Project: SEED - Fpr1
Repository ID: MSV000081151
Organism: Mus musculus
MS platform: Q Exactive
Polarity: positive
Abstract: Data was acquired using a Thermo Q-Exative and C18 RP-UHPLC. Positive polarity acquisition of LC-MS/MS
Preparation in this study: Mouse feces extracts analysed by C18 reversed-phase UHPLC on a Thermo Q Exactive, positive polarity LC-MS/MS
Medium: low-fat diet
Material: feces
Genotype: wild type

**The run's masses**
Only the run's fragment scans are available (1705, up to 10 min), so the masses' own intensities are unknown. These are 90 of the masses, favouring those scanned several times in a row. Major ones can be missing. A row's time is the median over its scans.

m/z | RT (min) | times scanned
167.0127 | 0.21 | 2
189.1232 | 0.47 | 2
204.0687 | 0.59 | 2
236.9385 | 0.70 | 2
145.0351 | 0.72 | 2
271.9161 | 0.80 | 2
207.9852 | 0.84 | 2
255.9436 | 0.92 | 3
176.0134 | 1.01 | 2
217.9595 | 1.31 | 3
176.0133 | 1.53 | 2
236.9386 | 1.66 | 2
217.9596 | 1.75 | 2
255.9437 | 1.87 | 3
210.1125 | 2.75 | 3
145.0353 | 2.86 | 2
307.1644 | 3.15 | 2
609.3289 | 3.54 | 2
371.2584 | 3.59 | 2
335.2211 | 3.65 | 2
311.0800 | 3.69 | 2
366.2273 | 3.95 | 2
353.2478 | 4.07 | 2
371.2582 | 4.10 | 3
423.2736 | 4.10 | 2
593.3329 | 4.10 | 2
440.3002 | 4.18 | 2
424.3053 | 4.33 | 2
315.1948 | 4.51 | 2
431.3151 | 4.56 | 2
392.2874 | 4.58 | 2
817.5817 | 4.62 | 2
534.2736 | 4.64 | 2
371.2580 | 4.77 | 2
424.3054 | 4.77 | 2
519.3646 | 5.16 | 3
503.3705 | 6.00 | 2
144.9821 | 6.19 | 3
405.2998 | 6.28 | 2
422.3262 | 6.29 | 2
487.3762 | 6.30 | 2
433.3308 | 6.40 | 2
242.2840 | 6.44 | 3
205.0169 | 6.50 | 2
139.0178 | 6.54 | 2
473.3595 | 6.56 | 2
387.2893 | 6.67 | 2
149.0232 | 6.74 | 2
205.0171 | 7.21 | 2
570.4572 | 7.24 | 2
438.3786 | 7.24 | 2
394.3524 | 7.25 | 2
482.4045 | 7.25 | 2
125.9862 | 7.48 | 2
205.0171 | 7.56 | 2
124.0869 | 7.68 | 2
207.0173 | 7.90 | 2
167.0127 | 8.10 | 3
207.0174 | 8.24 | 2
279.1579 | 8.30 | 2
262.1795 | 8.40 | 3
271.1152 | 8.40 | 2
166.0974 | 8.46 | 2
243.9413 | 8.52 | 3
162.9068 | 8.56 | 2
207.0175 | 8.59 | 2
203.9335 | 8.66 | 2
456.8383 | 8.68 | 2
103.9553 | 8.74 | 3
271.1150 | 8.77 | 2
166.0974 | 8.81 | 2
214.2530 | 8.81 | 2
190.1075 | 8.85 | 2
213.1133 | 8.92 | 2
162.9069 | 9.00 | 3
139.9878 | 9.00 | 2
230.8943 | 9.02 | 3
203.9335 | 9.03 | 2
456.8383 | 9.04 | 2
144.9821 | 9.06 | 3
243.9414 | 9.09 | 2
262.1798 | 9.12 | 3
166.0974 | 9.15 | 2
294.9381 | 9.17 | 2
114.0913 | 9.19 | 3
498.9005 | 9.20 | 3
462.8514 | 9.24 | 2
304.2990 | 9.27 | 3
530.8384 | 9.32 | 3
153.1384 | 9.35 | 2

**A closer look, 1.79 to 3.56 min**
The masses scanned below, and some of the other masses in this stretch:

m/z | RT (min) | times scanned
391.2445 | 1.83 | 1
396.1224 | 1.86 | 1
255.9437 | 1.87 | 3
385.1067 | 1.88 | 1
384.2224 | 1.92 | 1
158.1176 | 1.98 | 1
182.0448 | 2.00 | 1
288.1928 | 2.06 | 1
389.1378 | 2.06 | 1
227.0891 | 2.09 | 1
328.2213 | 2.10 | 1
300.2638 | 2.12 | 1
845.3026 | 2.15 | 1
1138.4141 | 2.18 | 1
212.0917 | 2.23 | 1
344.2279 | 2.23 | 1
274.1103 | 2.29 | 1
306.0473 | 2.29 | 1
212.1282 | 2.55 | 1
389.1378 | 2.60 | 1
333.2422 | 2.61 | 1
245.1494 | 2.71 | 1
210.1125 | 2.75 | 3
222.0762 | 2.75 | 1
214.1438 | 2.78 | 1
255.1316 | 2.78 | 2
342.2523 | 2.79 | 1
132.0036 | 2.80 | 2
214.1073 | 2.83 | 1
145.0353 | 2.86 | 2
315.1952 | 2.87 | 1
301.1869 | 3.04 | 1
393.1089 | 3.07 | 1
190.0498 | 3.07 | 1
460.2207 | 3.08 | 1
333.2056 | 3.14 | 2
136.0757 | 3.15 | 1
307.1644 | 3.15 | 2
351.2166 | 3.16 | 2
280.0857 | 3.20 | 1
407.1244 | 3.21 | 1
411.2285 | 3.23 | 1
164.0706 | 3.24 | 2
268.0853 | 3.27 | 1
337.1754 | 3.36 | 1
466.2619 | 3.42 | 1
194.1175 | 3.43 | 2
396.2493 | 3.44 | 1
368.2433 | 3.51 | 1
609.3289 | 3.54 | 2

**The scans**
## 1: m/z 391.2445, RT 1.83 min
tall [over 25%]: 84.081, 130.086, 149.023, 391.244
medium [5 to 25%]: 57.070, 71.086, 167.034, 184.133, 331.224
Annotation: Small ions: 130.086 C6H12NO2+, 84.081 C5H10N+, 71.086 C5H11+, 57.070 C4H9+. Commonly read as 84.081 (lysine or pipecolate immonium), though other structures fit.

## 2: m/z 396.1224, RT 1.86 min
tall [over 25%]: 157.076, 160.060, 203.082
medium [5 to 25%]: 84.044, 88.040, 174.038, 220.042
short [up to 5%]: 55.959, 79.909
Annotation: Tentative formulas, best first: C17H22N3O6S+, score 0.82. If right, neutral C17H21N3O6S, [M+H]+. Assuming C17H22N3O6S+: peaks explained: 220.042 C11H10NO2S+, 203.082 C11H11N2O2+, 174.038 C10H8NS+, 160.060 C6H10NO4+, 157.076 C10H9N2+, 88.040 C3H6NO2+, 84.044 C4H6NO+.

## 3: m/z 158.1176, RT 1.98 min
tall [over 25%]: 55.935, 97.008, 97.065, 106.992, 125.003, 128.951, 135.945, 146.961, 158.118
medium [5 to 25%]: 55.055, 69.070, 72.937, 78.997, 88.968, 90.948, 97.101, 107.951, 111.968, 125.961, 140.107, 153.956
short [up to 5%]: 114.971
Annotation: Ion formula C8H16NO2+; adduct and structure open. A better scan would help confirm this. Much of the strong signal is not assigned to this ion.

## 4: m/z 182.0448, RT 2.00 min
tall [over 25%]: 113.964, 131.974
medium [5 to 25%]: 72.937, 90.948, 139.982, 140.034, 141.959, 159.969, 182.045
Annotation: Tentative composition C8H8NO4+. The call may need more than this one scan. Much of the strong signal is not assigned to this ion.

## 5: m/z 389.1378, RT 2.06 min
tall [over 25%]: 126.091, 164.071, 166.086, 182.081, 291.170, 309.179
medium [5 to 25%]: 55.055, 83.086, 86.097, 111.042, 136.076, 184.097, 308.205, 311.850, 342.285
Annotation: Small ions: 126.091 C7H12NO+, 86.097 C5H12N+, 83.086 C6H11+, 55.055 C4H7+. Tentative formulas, best first: C16H25N2O7S+, score 0.21.

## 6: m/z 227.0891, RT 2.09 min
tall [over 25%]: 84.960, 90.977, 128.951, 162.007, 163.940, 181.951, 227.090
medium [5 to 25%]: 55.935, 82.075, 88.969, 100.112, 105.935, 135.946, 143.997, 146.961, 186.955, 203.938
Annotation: Reads as inorganic or metal-containing ion.

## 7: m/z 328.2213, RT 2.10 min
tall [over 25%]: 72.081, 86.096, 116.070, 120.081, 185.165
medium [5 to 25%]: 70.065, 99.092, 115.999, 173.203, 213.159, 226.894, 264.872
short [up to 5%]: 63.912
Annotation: Ion C16H30N3O4+, likely [M+H]+ of C16H29N3O4; structure open. Likely class: Carboxylic acids and derivatives.
Peak formulas, by exact mass: 213.159 C11H21N2O2+ (loss of C5H9NO2); 185.165 C10H21N2O+ (loss of C6H9NO3); 120.081 C8H10N+; 116.070 C5H10NO2+; 99.092 C5H11N2+; 86.096 C5H12N+; 72.081 C4H10N+; 70.065 C4H8N+
Structure candidates for C16H29N3O4 [M+H]+, most likely first: 10% Ile-Val-Pro, CCC(C)C(N)C(=O)NC(C(=O)N1CCCC1C(=O)O)C(C)C; 8% Val-Ile-Pro, CCC(C)C(NC(=O)C(N)C(C)C)C(=O)N1CCCC1C(=O)O; 6% Leu-Val-Pro, CC(C)CC(N)C(=O)NC(C(=O)N1CCCC1C(=O)O)C(C)C; 4% Val-Leu-Pro, CC(C)CC(NC(=O)C(N)C(C)C)C(=O)N1CCCC1C(=O)O; 72% none of these

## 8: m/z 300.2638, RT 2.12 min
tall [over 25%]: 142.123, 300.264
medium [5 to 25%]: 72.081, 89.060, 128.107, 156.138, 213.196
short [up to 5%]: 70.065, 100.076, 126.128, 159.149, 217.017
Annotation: Small ions: 159.149 C8H19N2O+, 156.138 C9H18NO+, 142.123 C8H16NO+, 128.107 C7H14NO+, 100.076 C5H10NO+, 89.060 C4H9O2+, 72.081 C4H10N+, 70.065 C4H8N+. Tentative formulas, best first: C16H34N3O2+, score 0.23.

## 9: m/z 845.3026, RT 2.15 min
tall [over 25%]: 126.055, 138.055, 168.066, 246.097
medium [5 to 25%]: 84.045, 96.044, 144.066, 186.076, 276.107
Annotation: Tentative composition C33H53N2O23+.
Peak formulas, by exact mass: 276.107 C11H18NO7+; 246.097 C10H16NO6+; 186.076 C8H12NO4+; 168.066 C8H10NO3+; 144.066 C6H10NO3+; 138.055 C7H8NO2+; 126.055 C6H8NO2+; 96.044 C5H6NO+; 84.045 C4H6NO+

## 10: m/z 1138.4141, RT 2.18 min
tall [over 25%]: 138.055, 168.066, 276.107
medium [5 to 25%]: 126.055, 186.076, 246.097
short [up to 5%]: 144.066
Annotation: Small ions: 168.066 C8H10NO3+, 138.055 C7H8NO2+, 126.055 C6H8NO2+.

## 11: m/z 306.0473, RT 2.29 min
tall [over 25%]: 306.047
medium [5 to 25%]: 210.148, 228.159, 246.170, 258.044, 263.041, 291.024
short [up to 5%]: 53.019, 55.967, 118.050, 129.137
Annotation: Precursor loses HNCO to 263.041, CH4S to 258.044. Small ions: 118.050 C4H8NO3+.

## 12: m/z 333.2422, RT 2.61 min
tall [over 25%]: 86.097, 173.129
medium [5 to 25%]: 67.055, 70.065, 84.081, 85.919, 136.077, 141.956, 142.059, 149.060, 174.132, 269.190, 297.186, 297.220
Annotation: Precursor loses 2 H2O to 297.220. Small ions: 86.097 C5H12N+, 84.081 C5H10N+, 70.065 C4H8N+. Commonly read as 86.097 (leucine or isoleucine immonium), though other structures fit.

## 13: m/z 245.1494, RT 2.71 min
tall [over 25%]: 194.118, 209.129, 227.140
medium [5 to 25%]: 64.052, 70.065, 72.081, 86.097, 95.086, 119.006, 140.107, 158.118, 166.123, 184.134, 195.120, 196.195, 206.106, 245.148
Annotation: Ion C11H21N2O4+, likely [M+H]+ of C11H20N2O4; structure open.
Peak formulas, by exact mass: 245.148 C11H21N2O4+ (precursor); 227.140 C11H19N2O3+ (loss of H2O); 209.129 C11H17N2O2+ (loss of 2 H2O); 166.123 C10H16NO+ (loss of CH5NO3); 158.118 C8H16NO2+ (loss of C3H5NO2); 140.107 C8H14NO+ (loss of C3H7NO3); 95.086 C7H11+ (loss of C4H10N2O4); 86.097 C5H12N+ (loss of C6H9NO4); 72.081 C4H10N+ (loss of C7H11NO4); 70.065 C4H8N+ (loss of C7H13NO4)

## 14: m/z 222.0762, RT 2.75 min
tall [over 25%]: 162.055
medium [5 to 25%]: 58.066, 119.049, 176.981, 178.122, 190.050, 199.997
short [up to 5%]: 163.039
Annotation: Tentative composition C11H12NO4+.
Peak formulas, by exact mass: 190.050 C10H8NO3+ (loss of CH4O); 163.039 C9H7O3+ (loss of C2H5NO); 162.055 C9H8NO2+ (loss of C2H4O2); 119.049 C8H7O+ (loss of C3H5NO3); 58.066 C3H8N+ (loss of C8H4O4)
Structure candidates for C11H11NO4 [M+H]+, most likely first: 11% Methyl 5-hydroxyoxindole-3-acetate, COC(=O)CC1C(=O)Nc2ccc(O)cc21; 89% none of these

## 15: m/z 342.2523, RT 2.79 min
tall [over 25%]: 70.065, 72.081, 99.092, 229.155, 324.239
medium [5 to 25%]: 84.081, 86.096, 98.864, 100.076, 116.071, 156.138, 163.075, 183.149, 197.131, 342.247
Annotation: Small ions: 156.138 C9H18NO+, 116.071 C5H10NO2+, 100.076 C5H10NO+, 99.092 C5H11N2+, 86.096 C5H12N+, 84.081 C5H10N+, 72.081 C4H10N+, 70.065 C4H8N+. Commonly read as 70.065 (proline immonium), though other structures fit.

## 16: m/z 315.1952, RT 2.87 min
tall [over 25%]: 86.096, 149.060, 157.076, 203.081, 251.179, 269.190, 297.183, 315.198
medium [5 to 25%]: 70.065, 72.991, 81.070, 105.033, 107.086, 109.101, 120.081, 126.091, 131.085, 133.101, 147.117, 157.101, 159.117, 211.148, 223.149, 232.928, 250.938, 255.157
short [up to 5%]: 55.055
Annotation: Precursor loses CH2O2 to 269.190, CH2O2 + H2O to 251.179. Small ions: 159.117 C12H15+, 157.101 C12H13+, 147.117 C11H15+, 133.101 C10H13+, 131.085 C10H11+, 126.091 C7H12NO+, 120.081 C8H10N+, 109.101 C8H13+, 107.086 C8H11+, 86.096 C5H12N+, 81.070 C6H9+, 70.065 C4H8N+. Commonly read as 86.096 (leucine or isoleucine immonium), though other structures fit.

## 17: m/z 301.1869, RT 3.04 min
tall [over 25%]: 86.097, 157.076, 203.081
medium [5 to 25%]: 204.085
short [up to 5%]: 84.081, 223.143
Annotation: Small ions: 86.097 C5H12N+. Commonly read as 86.097 (leucine or isoleucine immonium), though other structures fit. Tentative formulas, best first: C13H25N4O4+, score 0.28.

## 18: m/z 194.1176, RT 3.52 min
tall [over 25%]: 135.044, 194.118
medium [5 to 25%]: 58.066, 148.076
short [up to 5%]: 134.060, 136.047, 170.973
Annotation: [M]+ of C11H16NO2; best candidate, uncertain: (4-carboxyphenyl)methyl-trimethylazanium, C[N+](C)(C)Cc1ccc(C(=O)O)cc1.
Peak formulas, by exact mass: 194.118 C11H16NO2+ (precursor); 148.076 C9H10NO+ (loss of C2H6O); 135.044 C8H7O2+ (loss of C3H9N); 134.060 C8H8NO+ (loss of C3H8O); 58.066 C3H8N+ (loss of C8H8O2)
Structure candidates for C11H16NO2 [M]+, most likely first: 56% (4-carboxyphenyl)methyl-trimethylazanium, C[N+](C)(C)Cc1ccc(C(=O)O)cc1; 6% (3-carboxyphenyl)methyl-trimethylazanium, C[N+](C)(C)Cc1cccc(C(=O)O)c1; 38% none of these

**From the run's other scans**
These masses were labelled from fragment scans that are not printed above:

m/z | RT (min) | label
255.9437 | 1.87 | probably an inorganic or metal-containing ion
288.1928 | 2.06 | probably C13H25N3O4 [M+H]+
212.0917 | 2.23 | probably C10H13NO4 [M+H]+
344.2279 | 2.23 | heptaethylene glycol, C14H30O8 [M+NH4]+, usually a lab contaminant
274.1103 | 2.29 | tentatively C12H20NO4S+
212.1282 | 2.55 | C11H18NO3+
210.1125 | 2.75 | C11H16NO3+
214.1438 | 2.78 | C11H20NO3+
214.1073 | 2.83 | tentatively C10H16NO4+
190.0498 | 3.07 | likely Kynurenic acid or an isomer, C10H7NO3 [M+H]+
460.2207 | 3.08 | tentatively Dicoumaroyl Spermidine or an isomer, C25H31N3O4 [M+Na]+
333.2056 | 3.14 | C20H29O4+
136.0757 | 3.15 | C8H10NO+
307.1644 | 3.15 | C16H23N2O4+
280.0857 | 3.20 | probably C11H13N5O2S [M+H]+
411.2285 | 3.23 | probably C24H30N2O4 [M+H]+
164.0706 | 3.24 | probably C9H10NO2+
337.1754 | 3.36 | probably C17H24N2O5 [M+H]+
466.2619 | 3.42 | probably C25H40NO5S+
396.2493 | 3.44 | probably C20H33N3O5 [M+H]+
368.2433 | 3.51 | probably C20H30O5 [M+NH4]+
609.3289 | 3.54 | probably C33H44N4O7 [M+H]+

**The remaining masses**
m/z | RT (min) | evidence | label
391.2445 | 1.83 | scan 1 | not assigned
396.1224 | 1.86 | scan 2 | not assigned
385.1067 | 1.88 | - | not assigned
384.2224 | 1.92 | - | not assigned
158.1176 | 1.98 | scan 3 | probably C8H16NO2+ (the spectrum may be mixed)
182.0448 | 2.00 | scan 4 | tentatively C8H8NO4+ (the spectrum may be mixed)
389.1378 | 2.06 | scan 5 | not assigned
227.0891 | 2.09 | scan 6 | probably an inorganic or metal-containing ion
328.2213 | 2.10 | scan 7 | probably C16H29N3O4 [M+H]+
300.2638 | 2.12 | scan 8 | not assigned
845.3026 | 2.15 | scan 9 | tentatively C33H53N2O23+
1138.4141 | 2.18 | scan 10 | not assigned
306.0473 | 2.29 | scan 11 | not assigned
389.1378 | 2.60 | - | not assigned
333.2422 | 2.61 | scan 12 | not assigned
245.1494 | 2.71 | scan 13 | probably C11H20N2O4 [M+H]+
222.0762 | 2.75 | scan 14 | tentatively C11H12NO4+
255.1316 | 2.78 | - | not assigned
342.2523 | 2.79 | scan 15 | not assigned
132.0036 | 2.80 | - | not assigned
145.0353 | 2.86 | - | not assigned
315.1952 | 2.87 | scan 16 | not assigned
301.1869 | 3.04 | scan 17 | not assigned
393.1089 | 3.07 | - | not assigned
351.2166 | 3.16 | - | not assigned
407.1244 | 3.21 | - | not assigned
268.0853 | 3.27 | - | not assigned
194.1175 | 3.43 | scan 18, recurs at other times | tentatively (4-carboxyphenyl)methyl-trimethylazanium, C11H16NO2 [M]+, usually a lab contaminant (perhaps background, or a peak's tail)